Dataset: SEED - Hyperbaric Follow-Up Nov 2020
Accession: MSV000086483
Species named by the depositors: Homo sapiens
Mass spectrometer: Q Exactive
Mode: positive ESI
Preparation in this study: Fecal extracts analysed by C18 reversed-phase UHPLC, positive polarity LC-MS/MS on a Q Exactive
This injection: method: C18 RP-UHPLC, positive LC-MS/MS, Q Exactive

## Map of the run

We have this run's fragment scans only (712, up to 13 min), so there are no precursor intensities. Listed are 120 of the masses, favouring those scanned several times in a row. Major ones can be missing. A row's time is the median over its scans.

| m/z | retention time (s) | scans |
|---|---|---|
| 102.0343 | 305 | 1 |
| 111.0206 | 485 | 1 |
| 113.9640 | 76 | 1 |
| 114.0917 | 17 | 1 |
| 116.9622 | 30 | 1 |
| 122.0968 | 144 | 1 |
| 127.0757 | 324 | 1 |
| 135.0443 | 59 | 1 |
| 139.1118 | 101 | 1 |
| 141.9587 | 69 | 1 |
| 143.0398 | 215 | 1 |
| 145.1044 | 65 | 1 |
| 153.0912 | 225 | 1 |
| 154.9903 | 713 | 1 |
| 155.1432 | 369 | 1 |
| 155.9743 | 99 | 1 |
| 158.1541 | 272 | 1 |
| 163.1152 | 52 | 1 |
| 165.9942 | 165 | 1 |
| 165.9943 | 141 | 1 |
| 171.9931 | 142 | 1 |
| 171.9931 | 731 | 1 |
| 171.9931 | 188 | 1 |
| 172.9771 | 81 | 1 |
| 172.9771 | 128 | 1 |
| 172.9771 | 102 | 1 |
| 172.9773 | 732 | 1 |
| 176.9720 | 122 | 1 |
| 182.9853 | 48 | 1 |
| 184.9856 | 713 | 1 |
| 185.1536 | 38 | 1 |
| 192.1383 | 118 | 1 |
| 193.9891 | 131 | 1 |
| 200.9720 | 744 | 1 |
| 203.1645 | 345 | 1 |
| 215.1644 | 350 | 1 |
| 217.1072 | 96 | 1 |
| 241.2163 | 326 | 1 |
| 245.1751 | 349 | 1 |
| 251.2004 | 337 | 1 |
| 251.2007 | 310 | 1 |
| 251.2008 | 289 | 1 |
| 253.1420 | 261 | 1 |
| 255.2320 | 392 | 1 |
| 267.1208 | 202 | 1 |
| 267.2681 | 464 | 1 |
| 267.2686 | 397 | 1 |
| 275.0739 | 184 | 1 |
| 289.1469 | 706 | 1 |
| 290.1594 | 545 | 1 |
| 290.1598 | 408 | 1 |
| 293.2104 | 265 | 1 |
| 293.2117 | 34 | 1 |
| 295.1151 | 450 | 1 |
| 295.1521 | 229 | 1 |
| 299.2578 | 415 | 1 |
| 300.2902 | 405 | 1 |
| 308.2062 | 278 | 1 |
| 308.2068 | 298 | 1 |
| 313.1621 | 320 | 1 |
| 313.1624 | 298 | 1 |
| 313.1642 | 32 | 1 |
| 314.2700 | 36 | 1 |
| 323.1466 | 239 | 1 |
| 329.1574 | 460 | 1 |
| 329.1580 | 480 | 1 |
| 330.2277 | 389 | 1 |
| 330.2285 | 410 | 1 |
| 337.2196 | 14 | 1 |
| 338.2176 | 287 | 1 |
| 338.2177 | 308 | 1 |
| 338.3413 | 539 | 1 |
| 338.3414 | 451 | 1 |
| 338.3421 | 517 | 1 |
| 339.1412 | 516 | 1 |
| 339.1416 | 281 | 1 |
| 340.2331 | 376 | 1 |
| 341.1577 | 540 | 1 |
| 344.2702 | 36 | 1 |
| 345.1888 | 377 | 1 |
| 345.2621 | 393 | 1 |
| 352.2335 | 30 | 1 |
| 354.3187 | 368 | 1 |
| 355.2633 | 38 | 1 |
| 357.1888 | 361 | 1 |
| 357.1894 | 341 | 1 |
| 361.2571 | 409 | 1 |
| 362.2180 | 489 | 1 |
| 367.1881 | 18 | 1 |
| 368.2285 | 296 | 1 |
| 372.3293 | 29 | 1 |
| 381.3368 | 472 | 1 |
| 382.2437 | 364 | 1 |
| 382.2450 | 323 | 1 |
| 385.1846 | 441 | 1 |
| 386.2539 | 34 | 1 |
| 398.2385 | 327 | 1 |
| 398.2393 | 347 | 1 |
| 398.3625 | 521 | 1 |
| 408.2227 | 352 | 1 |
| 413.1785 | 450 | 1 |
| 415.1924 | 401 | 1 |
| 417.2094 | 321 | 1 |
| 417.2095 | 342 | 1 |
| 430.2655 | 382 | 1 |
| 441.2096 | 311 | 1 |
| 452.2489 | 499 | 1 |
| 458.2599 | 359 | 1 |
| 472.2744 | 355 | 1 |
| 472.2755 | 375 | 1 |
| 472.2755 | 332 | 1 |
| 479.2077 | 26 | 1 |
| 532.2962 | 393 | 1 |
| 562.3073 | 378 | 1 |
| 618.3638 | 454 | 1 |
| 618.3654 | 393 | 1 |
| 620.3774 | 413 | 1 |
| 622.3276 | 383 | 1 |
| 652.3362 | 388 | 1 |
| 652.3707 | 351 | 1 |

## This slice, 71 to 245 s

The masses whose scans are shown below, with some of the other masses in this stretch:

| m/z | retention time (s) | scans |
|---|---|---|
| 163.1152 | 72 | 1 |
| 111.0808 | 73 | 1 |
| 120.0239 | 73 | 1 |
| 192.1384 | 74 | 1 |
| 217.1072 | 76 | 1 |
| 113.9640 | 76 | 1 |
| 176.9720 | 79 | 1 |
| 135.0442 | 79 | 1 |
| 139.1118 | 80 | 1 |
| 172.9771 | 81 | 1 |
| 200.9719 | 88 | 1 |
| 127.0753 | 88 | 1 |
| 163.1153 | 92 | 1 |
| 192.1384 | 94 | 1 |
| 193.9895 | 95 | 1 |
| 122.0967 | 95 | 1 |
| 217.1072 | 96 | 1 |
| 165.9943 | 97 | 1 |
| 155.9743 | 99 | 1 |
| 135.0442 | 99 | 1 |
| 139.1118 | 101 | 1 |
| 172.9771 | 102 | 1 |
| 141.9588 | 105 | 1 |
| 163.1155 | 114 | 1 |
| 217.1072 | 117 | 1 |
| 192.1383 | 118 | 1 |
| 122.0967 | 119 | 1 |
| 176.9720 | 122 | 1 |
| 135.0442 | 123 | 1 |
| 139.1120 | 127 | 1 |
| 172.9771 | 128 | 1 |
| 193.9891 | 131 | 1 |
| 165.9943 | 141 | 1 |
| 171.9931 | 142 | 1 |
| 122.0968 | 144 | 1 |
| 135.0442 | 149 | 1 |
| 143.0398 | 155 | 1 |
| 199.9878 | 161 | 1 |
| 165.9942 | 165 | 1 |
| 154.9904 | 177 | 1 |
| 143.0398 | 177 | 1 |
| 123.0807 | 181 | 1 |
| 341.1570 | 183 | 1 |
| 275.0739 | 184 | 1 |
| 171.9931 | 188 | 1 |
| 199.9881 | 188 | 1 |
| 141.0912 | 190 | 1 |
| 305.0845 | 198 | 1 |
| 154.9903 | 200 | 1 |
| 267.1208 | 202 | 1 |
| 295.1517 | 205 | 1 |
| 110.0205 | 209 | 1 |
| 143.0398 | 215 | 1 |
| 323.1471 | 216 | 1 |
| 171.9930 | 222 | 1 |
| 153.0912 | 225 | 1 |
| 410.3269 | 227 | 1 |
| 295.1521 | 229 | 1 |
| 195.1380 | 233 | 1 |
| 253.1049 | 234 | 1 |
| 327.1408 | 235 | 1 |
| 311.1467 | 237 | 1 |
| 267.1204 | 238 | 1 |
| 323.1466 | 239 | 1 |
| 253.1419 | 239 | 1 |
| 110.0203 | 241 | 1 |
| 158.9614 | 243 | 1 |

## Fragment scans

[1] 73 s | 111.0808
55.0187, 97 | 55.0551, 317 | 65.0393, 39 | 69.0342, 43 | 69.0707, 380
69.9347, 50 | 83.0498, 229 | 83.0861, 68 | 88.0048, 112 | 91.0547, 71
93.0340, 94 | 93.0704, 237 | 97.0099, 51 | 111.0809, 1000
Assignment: Ion formula C7H11O+; adduct and structure open.
Fragment ions:
  m/z 111.0809 precursor
  m/z 93.0704 C7H9+ loss of H2O
  m/z 83.0861 C6H11+ loss of CO
  m/z 83.0498 C5H7O+ loss of C2H4
  m/z 69.0707 C5H9+ loss of C2H2O
  m/z 69.0342 C4H5O+ loss of C3H6
  m/z 65.0393 C5H5+ loss of C2H6O
  m/z 55.0551 C4H7+ loss of C3H4O
  m/z 55.0187 C3H3O+ loss of C4H8

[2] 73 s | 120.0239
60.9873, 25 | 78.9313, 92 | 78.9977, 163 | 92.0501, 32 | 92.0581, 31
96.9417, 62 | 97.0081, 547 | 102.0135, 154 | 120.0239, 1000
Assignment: Precursor loses H2O to 102.0135.

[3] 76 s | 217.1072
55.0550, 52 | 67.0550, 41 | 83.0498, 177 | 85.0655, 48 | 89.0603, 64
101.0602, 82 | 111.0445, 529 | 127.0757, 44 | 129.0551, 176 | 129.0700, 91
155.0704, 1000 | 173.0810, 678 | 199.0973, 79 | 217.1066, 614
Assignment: [M+H]+ of C10H16O5; a weak lead is Lactone G (AA-DEG), O=C1CCCCC(=O)OCCOCCO1 or something close to it.
Fragment ions:
  m/z 217.1066 precursor
  m/z 199.0973 C10H15O4+ loss of H2O
  m/z 173.0810 C8H13O4+ loss of C2H4O
  m/z 155.0704 C8H11O3+ loss of C2H6O2
  m/z 129.0551 C6H9O3+ loss of C4H8O2
  m/z 127.0757 C7H11O2+ loss of C3H6O3
  m/z 111.0445 C6H7O2+
  m/z 101.0602 C5H9O2+
  m/z 89.0603 C4H9O2+
  m/z 85.0655 C5H9O+
  m/z 83.0498 C5H7O+
  m/z 67.0550 C5H7+
  m/z 55.0550 C4H7+
Candidates for C10H16O5 [M+H]+, with the chance of each:
  Lactone G (AA-DEG), O=C1CCCCC(=O)OCCOCCO1: 46%
  something else: 54%

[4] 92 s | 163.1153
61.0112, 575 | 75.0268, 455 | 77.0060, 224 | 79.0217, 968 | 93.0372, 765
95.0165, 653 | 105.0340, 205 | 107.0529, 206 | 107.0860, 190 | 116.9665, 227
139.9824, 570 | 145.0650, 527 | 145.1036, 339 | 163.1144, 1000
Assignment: Likely formula C8H18OS ([M+H]+, ion C8H19OS+).

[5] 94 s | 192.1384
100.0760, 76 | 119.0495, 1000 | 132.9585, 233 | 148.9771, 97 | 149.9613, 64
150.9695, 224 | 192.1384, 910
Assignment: Ion formula C12H18NO+; adduct and structure open. Class: Benzene and substituted derivatives.
Fragment ions:
  m/z 192.1384 precursor
  m/z 119.0495 C8H7O+ loss of C4H11N
  m/z 100.0760 C5H10NO+ loss of C7H8

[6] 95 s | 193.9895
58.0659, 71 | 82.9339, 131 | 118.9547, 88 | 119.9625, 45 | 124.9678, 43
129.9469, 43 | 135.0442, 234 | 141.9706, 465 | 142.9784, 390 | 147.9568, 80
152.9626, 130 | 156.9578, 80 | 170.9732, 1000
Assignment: Reads as inorganic or metal-containing ion.

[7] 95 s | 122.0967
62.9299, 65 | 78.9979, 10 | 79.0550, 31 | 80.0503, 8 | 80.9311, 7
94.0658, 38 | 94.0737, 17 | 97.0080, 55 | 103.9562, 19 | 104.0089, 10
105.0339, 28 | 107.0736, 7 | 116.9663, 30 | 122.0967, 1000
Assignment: Ion formula probably C8H12N+. This spectrum alone may not be enough to confirm it.

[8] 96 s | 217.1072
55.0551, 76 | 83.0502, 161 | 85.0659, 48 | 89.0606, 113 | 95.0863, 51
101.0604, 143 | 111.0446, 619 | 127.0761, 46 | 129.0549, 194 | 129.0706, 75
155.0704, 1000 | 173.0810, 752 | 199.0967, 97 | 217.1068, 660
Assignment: [M+H]+ of C10H16O5; a weak lead is Lactone G (AA-DEG), O=C1CCCCC(=O)OCCOCCO1 or something close to it.
Fragment ions:
  m/z 217.1068 precursor
  m/z 199.0967 C10H15O4+ loss of H2O
  m/z 173.0810 C8H13O4+ loss of C2H4O
  m/z 155.0704 C8H11O3+ loss of C2H6O2
  m/z 129.0549 C6H9O3+ loss of C4H8O2
  m/z 127.0761 C7H11O2+ loss of C3H6O3
  m/z 111.0446 C6H7O2+
  m/z 101.0604 C5H9O2+
  m/z 95.0863 C7H11+
  m/z 89.0606 C4H9O2+
  m/z 85.0659 C5H9O+
  m/z 83.0502 C5H7O+
  m/z 55.0551 C4H7+
Candidates for C10H16O5 [M+H]+, with the chance of each:
  Lactone G (AA-DEG), O=C1CCCCC(=O)OCCOCCO1: 46%
  something else: 54%

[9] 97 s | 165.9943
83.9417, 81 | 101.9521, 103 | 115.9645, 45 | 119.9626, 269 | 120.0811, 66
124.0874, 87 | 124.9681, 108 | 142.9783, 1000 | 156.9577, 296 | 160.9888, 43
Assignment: Reads as inorganic or metal-containing ion.

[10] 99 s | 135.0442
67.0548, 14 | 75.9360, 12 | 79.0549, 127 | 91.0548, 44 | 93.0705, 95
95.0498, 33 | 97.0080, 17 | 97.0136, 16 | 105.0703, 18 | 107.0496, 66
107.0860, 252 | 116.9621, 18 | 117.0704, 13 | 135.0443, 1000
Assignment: Ion formula C8H7O2+; adduct and structure open.

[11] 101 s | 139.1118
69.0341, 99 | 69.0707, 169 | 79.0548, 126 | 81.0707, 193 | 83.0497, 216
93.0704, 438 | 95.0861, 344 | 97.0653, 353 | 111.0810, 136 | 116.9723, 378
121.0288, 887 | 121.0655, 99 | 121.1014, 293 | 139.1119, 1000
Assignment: Ion formula C9H15O+; adduct and structure open.
Fragment ions:
  m/z 139.1119 precursor
  m/z 121.1014 C9H13+ loss of H2O
  m/z 111.0810 C7H11O+ loss of C2H4
  m/z 97.0653 C6H9O+ loss of C3H6
  m/z 95.0861 C7H11+ loss of C2H4O
  m/z 93.0704 C7H9+ loss of C2H6O
  m/z 83.0497 C5H7O+ loss of C4H8
  m/z 81.0707 C6H9+ loss of C3H6O
  m/z 79.0548 C6H7+ loss of C3H8O
  m/z 69.0707 C5H9+ loss of C4H6O
  m/z 69.0341 C4H5O+ loss of C5H10
Candidates for C9H14O [M+H]+, with the chance of each:
  2,4-Nonadienal, CCCCC=CC=CC=O: 25%
  something else: 75%

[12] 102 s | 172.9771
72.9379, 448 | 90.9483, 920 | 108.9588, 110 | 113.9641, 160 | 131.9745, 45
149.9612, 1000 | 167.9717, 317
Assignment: Reads as inorganic or metal-containing ion.

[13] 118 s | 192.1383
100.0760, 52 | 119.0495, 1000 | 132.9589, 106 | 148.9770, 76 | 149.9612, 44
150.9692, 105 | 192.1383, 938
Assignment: Ion formula C12H18NO+; adduct and structure open. Class: Benzene and substituted derivatives.
Fragment ions:
  m/z 192.1383 precursor
  m/z 119.0495 C8H7O+ loss of C4H11N
  m/z 100.0760 C5H10NO+ loss of C7H8

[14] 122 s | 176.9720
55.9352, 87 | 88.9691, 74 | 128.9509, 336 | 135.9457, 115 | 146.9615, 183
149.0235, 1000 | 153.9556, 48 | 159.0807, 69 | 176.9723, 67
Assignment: Reads as inorganic or metal-containing ion.

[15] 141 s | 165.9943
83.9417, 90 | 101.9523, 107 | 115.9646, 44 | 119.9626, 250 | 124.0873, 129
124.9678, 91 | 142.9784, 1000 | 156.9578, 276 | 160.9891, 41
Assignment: Reads as inorganic or metal-containing ion.

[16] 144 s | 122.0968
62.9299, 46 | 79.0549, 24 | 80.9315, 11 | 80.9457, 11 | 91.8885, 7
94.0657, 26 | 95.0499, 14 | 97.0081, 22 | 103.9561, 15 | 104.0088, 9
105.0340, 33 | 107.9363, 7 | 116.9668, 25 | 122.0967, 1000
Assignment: Ion formula probably C8H12N+. This spectrum alone may not be enough to confirm it.

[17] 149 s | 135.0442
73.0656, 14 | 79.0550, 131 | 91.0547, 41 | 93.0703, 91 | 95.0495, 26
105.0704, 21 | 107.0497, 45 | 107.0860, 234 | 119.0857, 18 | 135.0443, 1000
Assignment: Ion formula C8H7O2+; adduct and structure open.

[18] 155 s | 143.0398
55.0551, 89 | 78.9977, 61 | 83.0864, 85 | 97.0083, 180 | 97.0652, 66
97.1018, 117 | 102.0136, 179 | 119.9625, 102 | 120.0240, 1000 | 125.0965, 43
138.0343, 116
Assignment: Small ions: 97.0652 C6H9O+, 55.0551 C4H7+.

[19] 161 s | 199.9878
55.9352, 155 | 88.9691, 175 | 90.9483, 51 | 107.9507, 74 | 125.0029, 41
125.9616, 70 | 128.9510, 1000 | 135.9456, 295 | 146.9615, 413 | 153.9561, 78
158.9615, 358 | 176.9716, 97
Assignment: Reads as inorganic or metal-containing ion.

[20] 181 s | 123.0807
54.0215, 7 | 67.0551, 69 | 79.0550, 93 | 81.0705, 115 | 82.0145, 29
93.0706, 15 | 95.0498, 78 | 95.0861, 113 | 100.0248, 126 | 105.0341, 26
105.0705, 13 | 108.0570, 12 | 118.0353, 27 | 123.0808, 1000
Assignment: Likely formula C8H10O ([M+H]+, ion C8H11O+).
Fragment ions:
  m/z 123.0808 precursor
  m/z 105.0705 C8H9+ loss of H2O
  m/z 95.0861 C7H11+ loss of CO
  m/z 95.0498 C6H7O+ loss of C2H4
  m/z 93.0706 C7H9+ loss of CH2O
  m/z 81.0705 C6H9+ loss of C2H2O
  m/z 79.0550 C6H7+ loss of C2H4O
  m/z 67.0551 C5H7+ loss of C3H4O
Candidates for C8H10O [M+H]+, with the chance of each:
  4-Ethylphenol, CCc1ccc(O)cc1: 13%
  1-Phenylethanol, CC(O)c1ccccc1: 7%
  2-Ethylphenol, CCc1ccccc1O: 4%
  2-Methylbenzyl alcohol, Cc1ccccc1CO: 3%
  something else: 73%

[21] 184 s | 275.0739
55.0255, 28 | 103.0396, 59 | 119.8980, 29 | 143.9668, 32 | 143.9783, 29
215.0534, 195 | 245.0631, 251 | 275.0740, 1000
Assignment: Ion formula probably C9H16NaO8+.
Fragment ions:
  m/z 275.0740 precursor
  m/z 245.0631 C8H14NaO7+ loss of CH2O
  m/z 215.0534 C7H12NaO6+ loss of C2H4O2
  m/z 103.0396 C4H7O3+
Candidates for C9H16O8 [M+Na]+, with the chance of each:
  acetyloxymethoxymethoxymethoxymethoxymethyl acetate, CC(=O)OCOCOCOCOCOC(C)=O: 28%
  something else: 72%

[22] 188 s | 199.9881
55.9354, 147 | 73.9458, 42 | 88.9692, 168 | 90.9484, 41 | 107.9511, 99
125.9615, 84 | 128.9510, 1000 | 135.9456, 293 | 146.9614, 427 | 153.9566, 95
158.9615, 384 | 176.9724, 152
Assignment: Reads as inorganic or metal-containing ion.

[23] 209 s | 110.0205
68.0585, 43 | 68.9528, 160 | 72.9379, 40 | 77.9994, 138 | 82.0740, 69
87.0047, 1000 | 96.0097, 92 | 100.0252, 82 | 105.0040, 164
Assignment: Reads as inorganic or metal-containing ion.

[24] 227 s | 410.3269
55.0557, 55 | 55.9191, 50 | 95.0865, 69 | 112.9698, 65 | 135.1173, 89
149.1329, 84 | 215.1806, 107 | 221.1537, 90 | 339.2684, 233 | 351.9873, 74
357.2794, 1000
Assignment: Ion formula C24H44NO4+; adduct and structure open. Class: Steroids and steroid derivatives.
Fragment ions:
  m/z 357.2794 C24H37O2+ loss of 2 H2O + NH3
  m/z 339.2684 C24H35O+
  m/z 221.1537 C14H21O2+
  m/z 215.1806 C16H23+
  m/z 149.1329 C11H17+
  m/z 135.1173 C10H15+
  m/z 95.0865 C7H11+

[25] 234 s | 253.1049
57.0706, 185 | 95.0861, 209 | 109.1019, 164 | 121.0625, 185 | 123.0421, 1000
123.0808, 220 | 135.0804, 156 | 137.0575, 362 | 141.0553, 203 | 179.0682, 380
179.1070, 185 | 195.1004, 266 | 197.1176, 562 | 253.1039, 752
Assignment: Precursor loses C5H8O4 to 121.0625. Small ions: 141.0553 C7H9O3+, 123.0808 C8H11O+, 109.1019 C8H13+, 95.0861 C7H11+, 57.0706 C4H9+. Formula candidates: C11H18NaO5+, score 0.12.

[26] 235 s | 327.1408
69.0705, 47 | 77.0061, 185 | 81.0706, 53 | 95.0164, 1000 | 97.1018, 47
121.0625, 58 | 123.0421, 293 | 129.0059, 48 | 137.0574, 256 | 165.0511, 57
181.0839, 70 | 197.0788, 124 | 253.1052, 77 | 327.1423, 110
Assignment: Ion formula probably C14H24NaO7+. This spectrum alone may not be enough to confirm it.

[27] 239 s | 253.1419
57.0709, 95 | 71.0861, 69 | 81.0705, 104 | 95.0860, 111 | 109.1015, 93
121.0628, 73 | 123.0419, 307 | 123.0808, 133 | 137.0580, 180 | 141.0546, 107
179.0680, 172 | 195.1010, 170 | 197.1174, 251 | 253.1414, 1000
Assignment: Small ions: 123.0808 C8H11O+, 109.1015 C8H13+, 95.0860 C7H11+, 81.0705 C6H9+, 71.0861 C5H11+. Formula candidates: C12H22NaO4+, score 0.08.

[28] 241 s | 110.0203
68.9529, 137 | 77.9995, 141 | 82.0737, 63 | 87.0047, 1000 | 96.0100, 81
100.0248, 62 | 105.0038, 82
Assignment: Reads as inorganic or metal-containing ion.

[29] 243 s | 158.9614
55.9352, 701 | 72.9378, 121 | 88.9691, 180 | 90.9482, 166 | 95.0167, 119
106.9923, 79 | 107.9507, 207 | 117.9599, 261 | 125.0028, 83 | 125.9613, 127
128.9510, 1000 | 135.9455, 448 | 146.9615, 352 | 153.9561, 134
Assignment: Reads as salt cluster ion.

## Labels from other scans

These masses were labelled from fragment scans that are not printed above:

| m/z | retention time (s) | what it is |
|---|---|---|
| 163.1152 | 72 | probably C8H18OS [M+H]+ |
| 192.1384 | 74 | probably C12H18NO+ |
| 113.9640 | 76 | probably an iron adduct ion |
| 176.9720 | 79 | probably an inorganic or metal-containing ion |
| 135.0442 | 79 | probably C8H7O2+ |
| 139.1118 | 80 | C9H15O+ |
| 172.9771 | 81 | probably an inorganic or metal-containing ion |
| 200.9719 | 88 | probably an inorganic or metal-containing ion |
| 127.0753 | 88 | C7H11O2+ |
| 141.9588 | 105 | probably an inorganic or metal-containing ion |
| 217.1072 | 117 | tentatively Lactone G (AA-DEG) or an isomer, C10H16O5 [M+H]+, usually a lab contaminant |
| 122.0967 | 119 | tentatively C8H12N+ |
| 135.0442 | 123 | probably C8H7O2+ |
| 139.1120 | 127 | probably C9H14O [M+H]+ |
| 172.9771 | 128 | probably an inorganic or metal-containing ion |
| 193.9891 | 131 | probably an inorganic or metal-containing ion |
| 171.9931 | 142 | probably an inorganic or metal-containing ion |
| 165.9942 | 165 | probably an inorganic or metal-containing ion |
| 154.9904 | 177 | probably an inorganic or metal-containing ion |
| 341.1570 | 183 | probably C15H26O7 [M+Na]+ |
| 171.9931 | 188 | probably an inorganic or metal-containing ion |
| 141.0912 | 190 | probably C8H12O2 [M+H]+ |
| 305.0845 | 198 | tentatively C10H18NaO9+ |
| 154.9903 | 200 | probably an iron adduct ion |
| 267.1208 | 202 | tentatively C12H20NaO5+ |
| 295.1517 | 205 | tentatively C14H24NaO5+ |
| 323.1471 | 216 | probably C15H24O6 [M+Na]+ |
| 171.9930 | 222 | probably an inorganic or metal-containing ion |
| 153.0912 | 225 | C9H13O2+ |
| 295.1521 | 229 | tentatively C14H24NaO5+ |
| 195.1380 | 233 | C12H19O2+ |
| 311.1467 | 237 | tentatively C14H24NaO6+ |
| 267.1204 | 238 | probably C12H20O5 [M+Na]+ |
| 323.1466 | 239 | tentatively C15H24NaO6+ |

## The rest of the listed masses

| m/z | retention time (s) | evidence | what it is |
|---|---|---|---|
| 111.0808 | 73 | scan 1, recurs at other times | C7H11O+ (perhaps background, or a peak's tail) |
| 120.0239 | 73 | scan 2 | unlabelled |
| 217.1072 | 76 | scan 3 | tentatively Lactone G (AA-DEG) or an isomer, C10H16O5 [M+H]+, usually a lab contaminant |
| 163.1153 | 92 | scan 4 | probably C8H18OS [M+H]+ |
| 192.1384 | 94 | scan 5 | C12H18NO+ |
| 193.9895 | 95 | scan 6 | probably an inorganic or metal-containing ion |
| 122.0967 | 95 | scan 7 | tentatively C8H12N+ |
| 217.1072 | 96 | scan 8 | tentatively Lactone G (AA-DEG) or an isomer, C10H16O5 [M+H]+, usually a lab contaminant |
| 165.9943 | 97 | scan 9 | probably an inorganic or metal-containing ion |
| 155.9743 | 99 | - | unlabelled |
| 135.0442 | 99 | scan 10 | probably C8H7O2+ |
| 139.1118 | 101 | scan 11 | C9H15O+ |
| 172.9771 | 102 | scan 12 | probably an inorganic or metal-containing ion |
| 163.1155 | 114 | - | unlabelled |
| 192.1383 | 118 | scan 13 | C12H18NO+ |
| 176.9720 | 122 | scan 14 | probably an inorganic or metal-containing ion |
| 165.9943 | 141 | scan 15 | probably an inorganic or metal-containing ion |
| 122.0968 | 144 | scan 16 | tentatively C8H12N+ |
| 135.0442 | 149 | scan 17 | probably C8H7O2+ |
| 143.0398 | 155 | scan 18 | unlabelled |
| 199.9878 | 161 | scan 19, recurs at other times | probably an inorganic or metal-containing ion (perhaps background, or a peak's tail) |
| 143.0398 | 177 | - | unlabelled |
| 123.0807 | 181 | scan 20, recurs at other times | probably C8H10O [M+H]+ (perhaps background, or a peak's tail) |
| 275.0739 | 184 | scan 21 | tentatively C9H16NaO8+ |
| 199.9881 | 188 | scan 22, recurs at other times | probably an inorganic or metal-containing ion (perhaps background, or a peak's tail) |
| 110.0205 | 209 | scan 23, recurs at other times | probably an inorganic or metal-containing ion (perhaps background, or a peak's tail) |
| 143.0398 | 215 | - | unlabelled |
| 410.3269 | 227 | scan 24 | C24H44NO4+ |
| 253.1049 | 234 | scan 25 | unlabelled |
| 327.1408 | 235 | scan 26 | tentatively C14H24NaO7+ |
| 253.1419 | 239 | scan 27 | unlabelled |
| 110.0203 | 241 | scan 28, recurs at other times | probably an inorganic or metal-containing ion (perhaps background, or a peak's tail) |
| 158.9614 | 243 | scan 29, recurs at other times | probably a salt cluster ion (perhaps background, or a peak's tail) |